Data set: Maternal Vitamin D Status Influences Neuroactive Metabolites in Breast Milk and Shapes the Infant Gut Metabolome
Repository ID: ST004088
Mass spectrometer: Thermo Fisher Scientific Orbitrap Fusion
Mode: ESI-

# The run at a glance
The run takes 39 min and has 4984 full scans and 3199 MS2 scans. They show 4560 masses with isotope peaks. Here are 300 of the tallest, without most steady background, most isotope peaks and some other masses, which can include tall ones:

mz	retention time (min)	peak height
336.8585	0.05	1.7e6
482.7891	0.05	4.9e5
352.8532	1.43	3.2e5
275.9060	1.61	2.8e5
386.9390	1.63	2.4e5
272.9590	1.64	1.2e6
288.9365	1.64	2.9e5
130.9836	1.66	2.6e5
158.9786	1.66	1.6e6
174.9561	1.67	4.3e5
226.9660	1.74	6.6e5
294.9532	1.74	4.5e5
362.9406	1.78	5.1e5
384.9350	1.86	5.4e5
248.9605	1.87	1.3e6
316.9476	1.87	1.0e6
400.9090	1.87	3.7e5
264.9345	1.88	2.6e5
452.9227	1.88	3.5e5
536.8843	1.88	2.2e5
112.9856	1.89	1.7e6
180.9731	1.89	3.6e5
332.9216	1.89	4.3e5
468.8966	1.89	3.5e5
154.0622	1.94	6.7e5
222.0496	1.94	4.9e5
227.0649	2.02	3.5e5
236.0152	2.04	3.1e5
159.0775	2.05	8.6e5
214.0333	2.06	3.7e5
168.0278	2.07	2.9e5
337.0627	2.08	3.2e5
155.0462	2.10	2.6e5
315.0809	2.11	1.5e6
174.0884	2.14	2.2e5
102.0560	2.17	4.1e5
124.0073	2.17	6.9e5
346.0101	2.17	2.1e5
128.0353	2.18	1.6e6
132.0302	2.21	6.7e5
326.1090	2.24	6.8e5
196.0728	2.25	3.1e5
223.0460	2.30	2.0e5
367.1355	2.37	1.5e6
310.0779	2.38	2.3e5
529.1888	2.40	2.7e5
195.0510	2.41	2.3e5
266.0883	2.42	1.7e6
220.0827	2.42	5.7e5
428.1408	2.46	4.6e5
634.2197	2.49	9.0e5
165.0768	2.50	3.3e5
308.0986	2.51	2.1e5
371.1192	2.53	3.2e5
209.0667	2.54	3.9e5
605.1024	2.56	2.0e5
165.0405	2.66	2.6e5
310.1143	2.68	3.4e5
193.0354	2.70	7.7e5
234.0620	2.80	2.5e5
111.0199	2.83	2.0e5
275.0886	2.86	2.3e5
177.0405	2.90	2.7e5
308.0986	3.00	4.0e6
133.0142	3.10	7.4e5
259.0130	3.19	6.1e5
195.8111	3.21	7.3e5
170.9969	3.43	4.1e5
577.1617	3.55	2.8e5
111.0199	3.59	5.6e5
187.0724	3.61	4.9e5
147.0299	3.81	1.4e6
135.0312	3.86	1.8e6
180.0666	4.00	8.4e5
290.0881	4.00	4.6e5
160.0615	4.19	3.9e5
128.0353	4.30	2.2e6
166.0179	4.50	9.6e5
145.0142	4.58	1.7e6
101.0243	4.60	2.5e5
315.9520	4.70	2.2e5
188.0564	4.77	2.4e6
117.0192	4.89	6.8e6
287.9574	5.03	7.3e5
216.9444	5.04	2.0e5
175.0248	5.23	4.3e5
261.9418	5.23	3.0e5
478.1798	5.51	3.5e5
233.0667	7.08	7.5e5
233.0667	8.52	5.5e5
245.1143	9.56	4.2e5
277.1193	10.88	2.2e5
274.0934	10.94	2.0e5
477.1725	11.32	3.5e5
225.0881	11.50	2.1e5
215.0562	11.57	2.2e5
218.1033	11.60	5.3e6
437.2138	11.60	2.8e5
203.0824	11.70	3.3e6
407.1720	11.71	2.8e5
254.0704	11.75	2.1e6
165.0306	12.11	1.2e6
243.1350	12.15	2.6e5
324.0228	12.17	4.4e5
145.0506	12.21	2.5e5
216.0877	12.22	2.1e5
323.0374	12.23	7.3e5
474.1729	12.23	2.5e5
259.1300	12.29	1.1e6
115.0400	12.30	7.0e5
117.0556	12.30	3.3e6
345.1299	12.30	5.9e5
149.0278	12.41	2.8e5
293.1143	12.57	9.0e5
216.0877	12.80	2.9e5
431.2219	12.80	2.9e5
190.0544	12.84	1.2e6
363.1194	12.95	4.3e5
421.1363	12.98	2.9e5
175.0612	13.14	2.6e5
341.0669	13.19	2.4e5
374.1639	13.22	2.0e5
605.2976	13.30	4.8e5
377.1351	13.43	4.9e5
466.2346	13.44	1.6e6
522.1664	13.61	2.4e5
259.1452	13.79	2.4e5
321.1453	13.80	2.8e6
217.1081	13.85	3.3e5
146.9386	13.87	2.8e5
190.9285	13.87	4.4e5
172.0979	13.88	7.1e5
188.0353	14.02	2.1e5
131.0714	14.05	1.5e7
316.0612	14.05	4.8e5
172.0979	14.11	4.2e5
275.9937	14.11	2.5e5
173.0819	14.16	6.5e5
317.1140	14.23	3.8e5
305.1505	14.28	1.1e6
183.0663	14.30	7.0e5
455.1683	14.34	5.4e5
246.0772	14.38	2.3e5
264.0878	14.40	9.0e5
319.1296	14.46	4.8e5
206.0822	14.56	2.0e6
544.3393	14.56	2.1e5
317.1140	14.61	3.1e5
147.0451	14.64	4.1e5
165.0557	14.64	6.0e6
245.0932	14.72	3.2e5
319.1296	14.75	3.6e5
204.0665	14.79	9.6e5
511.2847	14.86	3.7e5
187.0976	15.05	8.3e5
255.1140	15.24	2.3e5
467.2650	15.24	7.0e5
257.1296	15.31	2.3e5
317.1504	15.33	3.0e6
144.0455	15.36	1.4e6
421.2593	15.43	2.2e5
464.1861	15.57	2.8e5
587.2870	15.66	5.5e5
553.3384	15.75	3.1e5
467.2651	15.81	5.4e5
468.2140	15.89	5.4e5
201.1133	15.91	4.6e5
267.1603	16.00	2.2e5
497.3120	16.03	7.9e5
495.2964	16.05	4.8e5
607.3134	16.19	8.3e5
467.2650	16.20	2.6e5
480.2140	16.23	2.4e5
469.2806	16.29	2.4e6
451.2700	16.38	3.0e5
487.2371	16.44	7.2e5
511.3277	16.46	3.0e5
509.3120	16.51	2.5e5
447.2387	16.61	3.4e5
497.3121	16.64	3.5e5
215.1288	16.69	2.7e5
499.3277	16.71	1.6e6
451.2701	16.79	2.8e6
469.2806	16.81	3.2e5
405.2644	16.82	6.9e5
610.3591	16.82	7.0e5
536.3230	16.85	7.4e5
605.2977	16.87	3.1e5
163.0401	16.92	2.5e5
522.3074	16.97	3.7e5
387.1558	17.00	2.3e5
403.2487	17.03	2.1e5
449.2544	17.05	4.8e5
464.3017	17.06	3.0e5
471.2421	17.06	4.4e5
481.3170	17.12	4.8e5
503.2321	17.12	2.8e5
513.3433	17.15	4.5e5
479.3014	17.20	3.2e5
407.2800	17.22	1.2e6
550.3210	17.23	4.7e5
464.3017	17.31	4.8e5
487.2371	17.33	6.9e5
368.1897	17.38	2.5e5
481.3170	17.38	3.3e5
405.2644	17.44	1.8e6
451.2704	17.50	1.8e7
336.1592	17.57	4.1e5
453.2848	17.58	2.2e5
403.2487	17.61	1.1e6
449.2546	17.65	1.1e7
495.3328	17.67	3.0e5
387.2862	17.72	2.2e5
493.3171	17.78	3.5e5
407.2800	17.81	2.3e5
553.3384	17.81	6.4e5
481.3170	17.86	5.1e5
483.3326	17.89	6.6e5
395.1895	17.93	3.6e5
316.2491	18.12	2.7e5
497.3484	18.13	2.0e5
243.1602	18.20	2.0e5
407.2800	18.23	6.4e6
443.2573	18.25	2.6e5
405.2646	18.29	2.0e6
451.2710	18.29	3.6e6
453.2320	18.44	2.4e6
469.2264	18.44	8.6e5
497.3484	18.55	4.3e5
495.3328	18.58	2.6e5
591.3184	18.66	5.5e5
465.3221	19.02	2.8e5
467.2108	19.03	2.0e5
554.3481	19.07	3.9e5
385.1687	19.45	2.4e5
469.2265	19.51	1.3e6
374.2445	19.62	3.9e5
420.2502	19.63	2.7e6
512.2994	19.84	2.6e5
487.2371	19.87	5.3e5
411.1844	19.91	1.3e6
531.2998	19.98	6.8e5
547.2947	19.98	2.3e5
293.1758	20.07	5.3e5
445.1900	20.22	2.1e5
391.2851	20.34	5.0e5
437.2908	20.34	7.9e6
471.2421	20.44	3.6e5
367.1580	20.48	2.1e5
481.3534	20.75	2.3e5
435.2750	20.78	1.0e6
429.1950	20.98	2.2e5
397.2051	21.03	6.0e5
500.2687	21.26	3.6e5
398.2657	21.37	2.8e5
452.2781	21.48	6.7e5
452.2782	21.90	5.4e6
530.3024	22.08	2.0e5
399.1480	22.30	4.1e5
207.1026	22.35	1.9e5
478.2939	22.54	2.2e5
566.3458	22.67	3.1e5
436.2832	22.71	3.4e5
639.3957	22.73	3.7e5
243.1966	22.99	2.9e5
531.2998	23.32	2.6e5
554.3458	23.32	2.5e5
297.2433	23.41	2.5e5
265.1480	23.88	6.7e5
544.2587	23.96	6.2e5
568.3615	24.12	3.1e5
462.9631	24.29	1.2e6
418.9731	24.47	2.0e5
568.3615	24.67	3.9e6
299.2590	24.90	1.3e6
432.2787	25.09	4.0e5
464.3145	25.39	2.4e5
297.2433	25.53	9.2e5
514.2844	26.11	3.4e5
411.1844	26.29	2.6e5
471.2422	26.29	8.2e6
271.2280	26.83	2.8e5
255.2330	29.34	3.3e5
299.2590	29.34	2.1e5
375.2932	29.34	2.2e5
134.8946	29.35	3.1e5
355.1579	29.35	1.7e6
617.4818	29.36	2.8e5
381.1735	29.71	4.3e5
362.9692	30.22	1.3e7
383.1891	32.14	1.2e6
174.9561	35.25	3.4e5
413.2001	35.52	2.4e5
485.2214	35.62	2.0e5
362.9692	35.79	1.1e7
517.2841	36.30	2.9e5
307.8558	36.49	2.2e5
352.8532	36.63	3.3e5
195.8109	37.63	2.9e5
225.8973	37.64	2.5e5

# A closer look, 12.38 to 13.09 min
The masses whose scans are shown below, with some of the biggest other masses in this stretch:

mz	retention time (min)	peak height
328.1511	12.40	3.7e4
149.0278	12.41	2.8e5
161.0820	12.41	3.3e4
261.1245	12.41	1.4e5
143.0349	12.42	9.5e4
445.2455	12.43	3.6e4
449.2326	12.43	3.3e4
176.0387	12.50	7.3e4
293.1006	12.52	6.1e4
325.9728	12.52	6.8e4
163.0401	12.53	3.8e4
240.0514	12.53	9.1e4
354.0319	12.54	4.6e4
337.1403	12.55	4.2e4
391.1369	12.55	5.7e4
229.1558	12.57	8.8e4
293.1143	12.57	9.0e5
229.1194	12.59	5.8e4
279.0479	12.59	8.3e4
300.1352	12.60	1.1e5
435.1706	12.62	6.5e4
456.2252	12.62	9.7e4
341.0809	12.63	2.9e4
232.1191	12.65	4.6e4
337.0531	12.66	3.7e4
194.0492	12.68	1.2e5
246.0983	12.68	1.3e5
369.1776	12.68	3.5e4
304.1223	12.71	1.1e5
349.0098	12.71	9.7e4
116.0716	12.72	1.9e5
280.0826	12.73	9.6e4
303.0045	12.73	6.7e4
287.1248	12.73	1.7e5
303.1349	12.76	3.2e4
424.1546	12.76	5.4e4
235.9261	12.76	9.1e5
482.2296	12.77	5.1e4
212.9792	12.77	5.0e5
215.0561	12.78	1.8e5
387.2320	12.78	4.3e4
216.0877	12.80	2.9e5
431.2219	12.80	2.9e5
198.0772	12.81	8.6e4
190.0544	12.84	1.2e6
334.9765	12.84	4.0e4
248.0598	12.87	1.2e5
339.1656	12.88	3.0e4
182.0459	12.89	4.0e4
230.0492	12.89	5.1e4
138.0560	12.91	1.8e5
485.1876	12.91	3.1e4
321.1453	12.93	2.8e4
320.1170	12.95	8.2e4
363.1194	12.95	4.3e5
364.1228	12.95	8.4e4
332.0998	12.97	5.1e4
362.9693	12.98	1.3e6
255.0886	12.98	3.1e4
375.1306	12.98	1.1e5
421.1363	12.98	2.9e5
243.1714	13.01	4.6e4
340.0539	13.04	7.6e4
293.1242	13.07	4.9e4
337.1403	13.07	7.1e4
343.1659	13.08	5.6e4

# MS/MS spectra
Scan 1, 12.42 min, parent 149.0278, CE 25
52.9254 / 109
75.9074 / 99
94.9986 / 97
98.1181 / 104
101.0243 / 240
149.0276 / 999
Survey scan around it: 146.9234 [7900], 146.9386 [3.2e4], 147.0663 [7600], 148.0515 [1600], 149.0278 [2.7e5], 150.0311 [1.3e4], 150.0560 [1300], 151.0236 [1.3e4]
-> Likely formula C5H10O3S ([M-H]-, ion C5H9O3S-).

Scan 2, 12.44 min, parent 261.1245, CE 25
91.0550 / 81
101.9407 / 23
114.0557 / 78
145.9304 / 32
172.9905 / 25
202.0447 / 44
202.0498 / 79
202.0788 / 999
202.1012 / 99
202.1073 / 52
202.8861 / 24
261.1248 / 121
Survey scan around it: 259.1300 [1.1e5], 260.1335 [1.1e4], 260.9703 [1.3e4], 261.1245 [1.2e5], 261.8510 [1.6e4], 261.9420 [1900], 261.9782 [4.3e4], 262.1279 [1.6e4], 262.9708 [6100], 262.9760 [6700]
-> No confident match or formula.

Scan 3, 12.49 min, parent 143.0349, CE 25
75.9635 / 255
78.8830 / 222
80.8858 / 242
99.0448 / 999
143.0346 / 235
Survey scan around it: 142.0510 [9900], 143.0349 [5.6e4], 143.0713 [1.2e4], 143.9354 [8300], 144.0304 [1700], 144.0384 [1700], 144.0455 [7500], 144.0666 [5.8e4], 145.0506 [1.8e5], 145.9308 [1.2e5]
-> Likely formula C6H8O4 ([M-H]-, ion C6H7O4-).
Ranked candidates for C6H8O4 [M-H]-: Lactide, CC1OC(=O)C(C)OC1=O: 0.28 | 1,1-Cyclobutanedicarboxylic acid, O=C(O)C1(C(=O)O)CCC1: 0.07 | Dihydromuconic acid, O=C(O)CC=CCC(=O)O: 0.05 | other: 0.60
Annotated peaks: 99.0448 C5H7O2- (loss of CO2) | 143.0346 C6H7O4- precursor

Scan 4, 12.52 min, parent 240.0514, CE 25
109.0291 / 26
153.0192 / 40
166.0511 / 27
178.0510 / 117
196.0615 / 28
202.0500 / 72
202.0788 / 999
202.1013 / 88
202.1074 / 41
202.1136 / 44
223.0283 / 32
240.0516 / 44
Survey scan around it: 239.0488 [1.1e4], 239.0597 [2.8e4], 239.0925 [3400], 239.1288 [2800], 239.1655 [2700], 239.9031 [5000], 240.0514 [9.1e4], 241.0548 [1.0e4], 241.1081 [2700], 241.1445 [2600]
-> Composition C10H10NO6-; not identified further. Some main peaks are unassigned, so the spectrum may be mixed.

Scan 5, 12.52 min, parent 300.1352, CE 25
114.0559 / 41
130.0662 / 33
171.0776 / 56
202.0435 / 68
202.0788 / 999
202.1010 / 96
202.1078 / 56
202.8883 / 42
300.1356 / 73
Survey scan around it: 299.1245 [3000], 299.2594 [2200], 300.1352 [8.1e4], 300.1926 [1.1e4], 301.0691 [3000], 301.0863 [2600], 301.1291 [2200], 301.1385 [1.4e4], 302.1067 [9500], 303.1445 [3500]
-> Ranked ion formulas (unconfirmed): C16H18N3O3-, score 0.58. Top candidate: [M-H]- of C16H19N3O3. Under C16H18N3O3-: assigned product ions: 171.0776 C7H11N2O3-, 114.0559 C5H8NO2-.

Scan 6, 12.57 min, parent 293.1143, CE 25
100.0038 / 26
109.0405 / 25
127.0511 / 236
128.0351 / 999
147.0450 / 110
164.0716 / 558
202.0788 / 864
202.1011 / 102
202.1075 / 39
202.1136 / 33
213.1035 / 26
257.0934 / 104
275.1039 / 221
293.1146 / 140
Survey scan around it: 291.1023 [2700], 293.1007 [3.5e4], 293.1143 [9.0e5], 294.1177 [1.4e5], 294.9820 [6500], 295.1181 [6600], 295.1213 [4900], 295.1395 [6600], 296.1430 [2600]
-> Composition C14H17N2O5-; not identified further. Likely class: Carboxylic acids and derivatives.
Annotated peaks: 127.0511 C5H7N2O2- (loss of C9H10O3) | 128.0351 C5H6NO3- (loss of C9H11NO2) | 147.0450 C9H7O2- (loss of C5H10N2O3) | 164.0716 C9H10NO2- (loss of C5H7NO3) | 257.0934 C14H13N2O3- (loss of 2 H2O) | 275.1039 C14H15N2O4- (loss of H2O) | 293.1146 C14H17N2O5- precursor

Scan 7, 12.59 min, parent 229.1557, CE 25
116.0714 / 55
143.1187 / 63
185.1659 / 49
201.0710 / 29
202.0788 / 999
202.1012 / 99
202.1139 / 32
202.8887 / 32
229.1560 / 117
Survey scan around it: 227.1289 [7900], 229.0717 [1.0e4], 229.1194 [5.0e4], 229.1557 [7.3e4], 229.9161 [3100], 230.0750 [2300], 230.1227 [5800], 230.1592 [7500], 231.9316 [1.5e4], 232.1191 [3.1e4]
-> Unassigned.

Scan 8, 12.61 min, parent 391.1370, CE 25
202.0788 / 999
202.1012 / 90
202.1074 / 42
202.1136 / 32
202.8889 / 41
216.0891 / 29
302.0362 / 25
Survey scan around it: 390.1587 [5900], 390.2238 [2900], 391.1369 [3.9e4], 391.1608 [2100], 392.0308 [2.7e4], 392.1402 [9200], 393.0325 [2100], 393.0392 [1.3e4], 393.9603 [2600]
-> No confident match or formula.

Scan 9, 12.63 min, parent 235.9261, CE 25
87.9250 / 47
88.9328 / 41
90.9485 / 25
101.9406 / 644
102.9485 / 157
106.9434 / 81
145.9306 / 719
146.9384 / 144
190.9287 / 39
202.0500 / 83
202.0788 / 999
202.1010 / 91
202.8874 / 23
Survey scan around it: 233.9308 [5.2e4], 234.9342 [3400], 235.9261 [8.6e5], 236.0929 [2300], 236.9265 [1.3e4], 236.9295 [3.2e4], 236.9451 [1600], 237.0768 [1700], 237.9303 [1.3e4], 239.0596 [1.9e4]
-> Likely inorganic or metal-containing ion.

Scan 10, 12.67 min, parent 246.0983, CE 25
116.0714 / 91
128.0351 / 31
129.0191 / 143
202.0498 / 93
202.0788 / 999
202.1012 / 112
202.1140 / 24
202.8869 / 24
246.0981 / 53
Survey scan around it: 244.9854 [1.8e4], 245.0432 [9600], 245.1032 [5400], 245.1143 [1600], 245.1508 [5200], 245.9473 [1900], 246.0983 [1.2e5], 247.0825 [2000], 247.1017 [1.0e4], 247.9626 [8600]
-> Unknown.

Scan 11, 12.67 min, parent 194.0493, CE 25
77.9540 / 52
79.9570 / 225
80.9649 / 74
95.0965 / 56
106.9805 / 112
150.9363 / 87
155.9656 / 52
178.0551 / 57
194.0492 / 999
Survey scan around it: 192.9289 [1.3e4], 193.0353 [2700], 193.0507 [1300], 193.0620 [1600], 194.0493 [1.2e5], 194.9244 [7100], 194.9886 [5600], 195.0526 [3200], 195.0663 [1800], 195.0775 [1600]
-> Ion formula probably C6H12NO4S-. This spectrum alone may not be enough to confirm it.
Ranked candidates for C6H13NO4S [M-H]-: MES, O=S(=O)(O)CCN1CCOCC1: 0.23 | other: 0.77
Annotated peaks: 80.9649 HO3S- (loss of C6H11NO) | 106.9805 C2H3O3S- (loss of C4H9NO) | 194.0492 C6H12NO4S- precursor

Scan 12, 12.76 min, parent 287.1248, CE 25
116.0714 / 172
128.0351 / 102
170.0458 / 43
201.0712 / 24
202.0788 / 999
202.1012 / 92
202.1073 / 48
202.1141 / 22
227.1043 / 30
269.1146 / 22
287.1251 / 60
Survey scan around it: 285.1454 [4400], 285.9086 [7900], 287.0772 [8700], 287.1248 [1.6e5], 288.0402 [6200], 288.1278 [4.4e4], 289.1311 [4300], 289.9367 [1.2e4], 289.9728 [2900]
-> Unassigned.

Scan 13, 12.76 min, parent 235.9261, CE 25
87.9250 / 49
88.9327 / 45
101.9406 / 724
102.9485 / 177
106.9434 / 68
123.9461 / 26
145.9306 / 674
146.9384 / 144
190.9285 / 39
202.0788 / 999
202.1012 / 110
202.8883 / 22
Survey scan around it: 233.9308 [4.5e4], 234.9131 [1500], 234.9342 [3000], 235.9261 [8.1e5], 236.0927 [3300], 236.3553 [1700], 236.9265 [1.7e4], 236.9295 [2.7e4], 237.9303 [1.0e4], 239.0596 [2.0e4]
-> Likely inorganic or metal-containing ion.

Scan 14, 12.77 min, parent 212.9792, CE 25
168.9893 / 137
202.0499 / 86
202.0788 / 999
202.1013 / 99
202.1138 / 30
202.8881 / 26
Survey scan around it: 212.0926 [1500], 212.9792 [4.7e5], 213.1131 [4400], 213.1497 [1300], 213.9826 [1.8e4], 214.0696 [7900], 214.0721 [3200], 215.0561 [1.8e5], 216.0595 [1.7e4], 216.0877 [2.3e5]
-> Composition C4F7O2-; not identified further. Some main peaks are unassigned, so the spectrum may be mixed.

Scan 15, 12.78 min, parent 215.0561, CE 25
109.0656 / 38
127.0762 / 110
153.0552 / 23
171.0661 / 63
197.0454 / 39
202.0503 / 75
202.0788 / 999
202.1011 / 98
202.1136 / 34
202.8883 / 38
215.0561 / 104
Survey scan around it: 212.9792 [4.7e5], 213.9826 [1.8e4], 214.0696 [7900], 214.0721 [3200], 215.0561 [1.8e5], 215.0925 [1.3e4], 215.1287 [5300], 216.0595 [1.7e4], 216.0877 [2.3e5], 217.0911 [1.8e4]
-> Likely formula C9H12O6 ([M-H]-, ion C9H11O6-). Some main peaks are unassigned, so the spectrum may be mixed.

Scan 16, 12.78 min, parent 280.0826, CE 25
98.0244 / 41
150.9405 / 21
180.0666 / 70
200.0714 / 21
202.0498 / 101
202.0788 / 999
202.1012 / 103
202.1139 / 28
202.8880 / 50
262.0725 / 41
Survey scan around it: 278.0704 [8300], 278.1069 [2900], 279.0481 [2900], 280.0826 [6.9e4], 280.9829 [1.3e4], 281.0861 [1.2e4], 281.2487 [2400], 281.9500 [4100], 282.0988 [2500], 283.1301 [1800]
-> Composition C13H14NO6-; not identified further. Some main peaks are unassigned, so the spectrum may be mixed.

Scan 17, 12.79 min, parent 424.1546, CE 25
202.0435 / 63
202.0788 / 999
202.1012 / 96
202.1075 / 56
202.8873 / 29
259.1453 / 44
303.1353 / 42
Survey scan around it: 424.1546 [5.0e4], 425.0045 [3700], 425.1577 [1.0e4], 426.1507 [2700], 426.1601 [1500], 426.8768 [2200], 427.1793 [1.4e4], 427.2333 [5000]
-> Ranked ion formulas (unconfirmed): C19H26N3O6S-, score 0.89. Top candidate: [M-H]- of C19H27N3O6S. Under C19H26N3O6S-: fragments: 259.1453 C15H19N2O2-, 202.0435 C10H8N3S-.

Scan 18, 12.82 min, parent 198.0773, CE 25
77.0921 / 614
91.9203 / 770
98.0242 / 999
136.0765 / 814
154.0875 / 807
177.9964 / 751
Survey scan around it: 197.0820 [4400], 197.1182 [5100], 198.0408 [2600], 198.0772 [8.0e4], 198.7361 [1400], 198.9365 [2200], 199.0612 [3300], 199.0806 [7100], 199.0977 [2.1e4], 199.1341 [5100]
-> Composition C9H12NO4-; not identified further.
Annotated peaks: 98.0242 C4H4NO2- (loss of C5H8O2) | 136.0765 C8H10NO- (loss of CH2O3) | 154.0875 C8H12NO2- (loss of CO2)

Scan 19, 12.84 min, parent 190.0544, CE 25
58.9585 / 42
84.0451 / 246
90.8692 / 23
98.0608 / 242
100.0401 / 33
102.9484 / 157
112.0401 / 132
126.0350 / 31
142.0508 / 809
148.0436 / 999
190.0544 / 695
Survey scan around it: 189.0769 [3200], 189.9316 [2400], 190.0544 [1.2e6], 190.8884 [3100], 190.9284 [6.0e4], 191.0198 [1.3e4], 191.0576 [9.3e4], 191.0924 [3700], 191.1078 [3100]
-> [M-H]-, C7H13NO3S, C(C)(=O)NC(CCSC)C(=O)O, N-acetyl-dl-methionine [level 2]. Compound class: Organic acids and derivatives > Carboxylic acids and derivatives.
Annotated peaks: 84.0451 C4H6NO- (loss of C3H6O2S) | 98.0608 C5H8NO- (loss of C2H4O2S) | 100.0401 C4H6NO2- (loss of C3H6OS) | 112.0401 C5H6NO2- (loss of C2H6OS) | 142.0508 C6H8NO3- (loss of CH4S) | 148.0436 C5H10NO2S- (loss of C2H2O) | 190.0544 C7H12NO3S- precursor

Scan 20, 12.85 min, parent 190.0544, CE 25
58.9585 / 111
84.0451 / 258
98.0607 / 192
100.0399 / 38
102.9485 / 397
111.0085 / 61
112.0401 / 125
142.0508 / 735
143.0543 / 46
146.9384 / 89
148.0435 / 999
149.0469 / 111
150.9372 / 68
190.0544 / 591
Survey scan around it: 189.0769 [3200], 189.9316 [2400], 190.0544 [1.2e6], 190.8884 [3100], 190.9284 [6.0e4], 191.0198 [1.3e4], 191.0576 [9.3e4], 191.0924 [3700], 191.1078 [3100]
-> [M-H]-, C7H13NO3S, CSCCC(NC(C)=O)C(=O)O, N-acetyl-dl-methionine [level 2]. Belongs to Organic acids and derivatives / Carboxylic acids and derivatives.
Annotated peaks: 84.0451 C4H6NO- (loss of C3H6O2S) | 98.0607 C5H8NO- (loss of C2H4O2S) | 100.0399 C4H6NO2- (loss of C3H6OS) | 112.0401 C5H6NO2- (loss of C2H6OS) | 142.0508 C6H8NO3- (loss of CH4S) | 148.0435 C5H10NO2S- (loss of C2H2O) | 190.0544 C7H12NO3S- precursor

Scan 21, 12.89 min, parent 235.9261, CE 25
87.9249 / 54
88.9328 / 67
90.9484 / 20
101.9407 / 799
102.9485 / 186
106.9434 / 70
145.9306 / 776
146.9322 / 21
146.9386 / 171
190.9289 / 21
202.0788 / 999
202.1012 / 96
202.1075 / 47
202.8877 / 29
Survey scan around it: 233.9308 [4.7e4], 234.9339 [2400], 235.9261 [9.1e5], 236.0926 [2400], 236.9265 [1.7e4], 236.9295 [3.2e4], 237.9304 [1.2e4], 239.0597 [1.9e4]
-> Likely inorganic or metal-containing ion.

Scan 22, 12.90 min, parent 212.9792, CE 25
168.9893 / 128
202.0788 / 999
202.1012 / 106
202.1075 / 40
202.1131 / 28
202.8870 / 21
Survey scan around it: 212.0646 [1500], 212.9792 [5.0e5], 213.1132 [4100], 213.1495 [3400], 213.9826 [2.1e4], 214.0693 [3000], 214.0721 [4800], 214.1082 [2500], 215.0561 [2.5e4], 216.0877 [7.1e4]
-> Composition C4F7O2-; not identified further. Some main peaks are unassigned, so the spectrum may be mixed.

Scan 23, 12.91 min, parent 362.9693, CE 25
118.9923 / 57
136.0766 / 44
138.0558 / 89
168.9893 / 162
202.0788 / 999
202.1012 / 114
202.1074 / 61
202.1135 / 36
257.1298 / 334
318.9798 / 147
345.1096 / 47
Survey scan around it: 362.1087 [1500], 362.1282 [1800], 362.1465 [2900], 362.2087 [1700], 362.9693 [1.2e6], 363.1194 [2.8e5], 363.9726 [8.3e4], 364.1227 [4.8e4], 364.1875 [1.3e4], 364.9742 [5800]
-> Precursor loses CO2 to 318.9798.

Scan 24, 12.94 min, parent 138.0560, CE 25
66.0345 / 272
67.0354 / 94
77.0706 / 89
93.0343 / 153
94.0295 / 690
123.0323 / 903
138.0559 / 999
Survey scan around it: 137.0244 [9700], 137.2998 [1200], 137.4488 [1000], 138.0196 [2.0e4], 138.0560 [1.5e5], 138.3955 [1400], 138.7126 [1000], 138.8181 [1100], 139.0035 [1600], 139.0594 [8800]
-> Likely formula C7H9NO2 ([M-H]-, ion C7H8NO2-).
Ranked candidates for C7H9NO2 [M-H]-: deferiprone, Cc1c(O)c(=O)ccn1C: 0.33 | 3-[hydroxy(methyl)amino]phenol, CN(O)c1cccc(O)c1: 0.06 | N-(3-methoxyphenyl)hydroxylamine, COc1cccc(NO)c1: 0.05 | other: 0.56
Annotated peaks: 66.0345 C4H4N- (loss of C3H4O2) | 93.0343 C6H5O- (loss of CH3NO) | 94.0295 C5H4NO- (loss of C2H4O) | 123.0323 C6H5NO2-• | 138.0559 C7H8NO2- precursor

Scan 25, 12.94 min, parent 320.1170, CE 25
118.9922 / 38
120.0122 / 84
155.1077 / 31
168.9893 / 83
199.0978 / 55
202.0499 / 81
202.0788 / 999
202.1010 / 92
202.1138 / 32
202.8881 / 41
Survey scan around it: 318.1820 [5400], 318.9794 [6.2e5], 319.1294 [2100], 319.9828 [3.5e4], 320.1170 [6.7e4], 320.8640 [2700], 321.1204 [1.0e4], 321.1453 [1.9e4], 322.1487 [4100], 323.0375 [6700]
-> Ranked ion formulas (unconfirmed): C15H19N3O3P-, score 0.28.

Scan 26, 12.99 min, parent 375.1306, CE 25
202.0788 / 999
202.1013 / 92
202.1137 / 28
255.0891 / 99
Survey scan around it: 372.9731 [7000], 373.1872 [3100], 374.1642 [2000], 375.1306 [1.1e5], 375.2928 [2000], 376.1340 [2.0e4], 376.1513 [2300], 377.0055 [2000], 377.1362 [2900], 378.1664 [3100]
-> [M-H]- of C17H20N4O6; best candidate, uncertain: Riboflavin, Cc1cc2nc3c(=O)[nH]c(=O)nc-3n(CC(O)C(O)C(O)CO)c2cc1C. This ion alone may not settle the call.
Annotated peaks: 255.0891 C13H11N4O2- (loss of C4H8O4)

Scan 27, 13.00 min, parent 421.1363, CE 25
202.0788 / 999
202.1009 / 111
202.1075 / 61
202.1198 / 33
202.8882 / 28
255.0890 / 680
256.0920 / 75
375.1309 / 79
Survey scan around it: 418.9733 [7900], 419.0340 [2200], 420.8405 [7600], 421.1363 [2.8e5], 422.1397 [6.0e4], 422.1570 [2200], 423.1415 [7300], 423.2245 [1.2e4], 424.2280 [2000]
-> Appears at about the same time as scan 26, and together they fit one molecule, C17H20N4O6, as [M-H]- there and [M+HCOO]- here. So this ion is probably C18H21N4O8-.
Annotated peaks: 255.0890 C13H11N4O2- (loss of C5H10O6) | 375.1309 C17H19N4O6- (loss of CH2O2)

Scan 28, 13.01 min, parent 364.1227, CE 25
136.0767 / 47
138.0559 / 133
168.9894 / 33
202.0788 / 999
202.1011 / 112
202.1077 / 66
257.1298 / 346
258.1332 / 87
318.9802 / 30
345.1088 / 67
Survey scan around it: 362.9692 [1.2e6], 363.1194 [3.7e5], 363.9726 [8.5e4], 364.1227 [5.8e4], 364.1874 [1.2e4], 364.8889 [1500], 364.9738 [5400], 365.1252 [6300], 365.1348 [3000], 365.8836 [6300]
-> Ranked ion formulas (unconfirmed): C17H20FN3O3P-, score 0.43. The spectrum may be mixed.

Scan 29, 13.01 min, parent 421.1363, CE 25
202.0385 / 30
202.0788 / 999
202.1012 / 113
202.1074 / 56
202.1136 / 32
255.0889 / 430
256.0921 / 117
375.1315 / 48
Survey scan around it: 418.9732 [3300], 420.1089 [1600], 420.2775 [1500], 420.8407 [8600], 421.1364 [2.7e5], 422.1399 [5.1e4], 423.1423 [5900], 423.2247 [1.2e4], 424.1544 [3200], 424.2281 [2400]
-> Elutes with scan 26, and the two masses fit one molecule, C17H20N4O6, as [M-H]- there and [M+HCOO]- here. That would make the ion C18H21N4O8-.
Annotated peaks: 255.0889 C13H11N4O2- (loss of C5H10O6)

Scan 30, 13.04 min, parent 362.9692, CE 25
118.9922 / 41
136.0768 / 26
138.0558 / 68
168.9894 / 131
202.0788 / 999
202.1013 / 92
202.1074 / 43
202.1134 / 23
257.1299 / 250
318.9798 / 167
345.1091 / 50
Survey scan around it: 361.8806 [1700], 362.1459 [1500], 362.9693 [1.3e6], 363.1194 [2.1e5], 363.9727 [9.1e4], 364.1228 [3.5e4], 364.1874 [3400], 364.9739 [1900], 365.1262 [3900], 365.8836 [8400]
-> Precursor loses CO2 to 318.9798.

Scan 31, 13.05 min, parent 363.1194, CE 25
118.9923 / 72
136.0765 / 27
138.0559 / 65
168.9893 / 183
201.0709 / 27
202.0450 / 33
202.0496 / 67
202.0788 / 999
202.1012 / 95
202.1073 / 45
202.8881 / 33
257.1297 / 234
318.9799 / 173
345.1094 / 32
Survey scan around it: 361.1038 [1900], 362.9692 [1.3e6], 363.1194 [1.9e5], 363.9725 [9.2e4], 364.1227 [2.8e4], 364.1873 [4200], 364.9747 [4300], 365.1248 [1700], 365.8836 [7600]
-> Ranked ion formulas (unconfirmed): C18H20FN2O3S-, score 0.34. The spectrum may be mixed.

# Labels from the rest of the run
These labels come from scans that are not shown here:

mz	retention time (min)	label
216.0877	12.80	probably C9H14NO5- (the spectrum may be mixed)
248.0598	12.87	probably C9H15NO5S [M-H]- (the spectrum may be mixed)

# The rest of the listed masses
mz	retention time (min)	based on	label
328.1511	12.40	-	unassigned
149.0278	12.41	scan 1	probably C5H10O3S [M-H]-
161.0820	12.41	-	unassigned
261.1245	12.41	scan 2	unassigned
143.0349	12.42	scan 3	probably C6H8O4 [M-H]-
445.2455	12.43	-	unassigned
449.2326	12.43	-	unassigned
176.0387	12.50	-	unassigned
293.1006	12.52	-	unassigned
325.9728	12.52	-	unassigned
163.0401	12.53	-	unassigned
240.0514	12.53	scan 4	probably C10H10NO6- (the spectrum may be mixed)
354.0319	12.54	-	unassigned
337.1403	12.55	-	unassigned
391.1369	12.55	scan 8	unassigned
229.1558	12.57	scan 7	unassigned
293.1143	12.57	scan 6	C14H17N2O5-
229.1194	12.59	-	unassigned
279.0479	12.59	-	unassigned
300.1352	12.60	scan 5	unassigned
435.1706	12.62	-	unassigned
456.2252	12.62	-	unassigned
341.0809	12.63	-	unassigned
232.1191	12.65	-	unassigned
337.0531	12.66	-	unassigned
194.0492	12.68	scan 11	tentatively C6H12NO4S-
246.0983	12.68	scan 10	unassigned
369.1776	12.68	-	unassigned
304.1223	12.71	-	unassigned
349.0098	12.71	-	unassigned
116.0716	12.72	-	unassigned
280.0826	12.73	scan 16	probably C13H14NO6- (the spectrum may be mixed)
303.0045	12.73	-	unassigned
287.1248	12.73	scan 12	unassigned
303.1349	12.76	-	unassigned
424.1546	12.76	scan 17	unassigned
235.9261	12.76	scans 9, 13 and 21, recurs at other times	probably an inorganic or metal-containing ion (perhaps background, or a peak's tail)
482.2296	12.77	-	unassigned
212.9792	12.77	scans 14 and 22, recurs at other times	probably C4F7O2- (the spectrum may be mixed) (perhaps background, or a peak's tail)
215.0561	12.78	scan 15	probably C9H12O6 [M-H]- (the spectrum may be mixed)
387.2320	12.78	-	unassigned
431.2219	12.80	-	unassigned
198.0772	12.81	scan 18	C9H12NO4-
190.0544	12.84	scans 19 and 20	putatively N-acetyl-dl-methionine, C7H13NO3S [M-H]-
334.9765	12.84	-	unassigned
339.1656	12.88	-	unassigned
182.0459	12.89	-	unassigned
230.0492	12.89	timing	probably [M-H-H2O]- of the molecule that gives 248.0598 (C9H15NO5S)
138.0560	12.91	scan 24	probably C7H9NO2 [M-H]-
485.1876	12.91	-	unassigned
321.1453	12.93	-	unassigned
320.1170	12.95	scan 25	unassigned
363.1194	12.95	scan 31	unassigned
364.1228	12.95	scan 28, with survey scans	probably an isotope peak of 363.1194
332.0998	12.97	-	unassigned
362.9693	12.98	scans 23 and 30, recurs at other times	unassigned (perhaps background, or a peak's tail)
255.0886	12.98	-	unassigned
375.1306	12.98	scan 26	tentatively Riboflavin, C17H20N4O6 [M-H]-
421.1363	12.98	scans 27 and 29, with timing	probably [M+HCOO]- of the molecule that gives 375.1306 (tentatively Riboflavin)
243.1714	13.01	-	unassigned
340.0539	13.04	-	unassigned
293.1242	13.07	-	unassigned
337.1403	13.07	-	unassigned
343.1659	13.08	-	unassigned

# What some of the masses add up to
- At 12.87 min, 2 masses probably come from one molecule, C9H15NO5S: 248.0598 [M-H]- and 230.0492 [M-H-H2O]-.
- At 12.98 min, 2 masses probably come from one molecule, tentatively Riboflavin (C17H20N4O6): 375.1306 [M-H]- and 421.1363 [M+HCOO]-.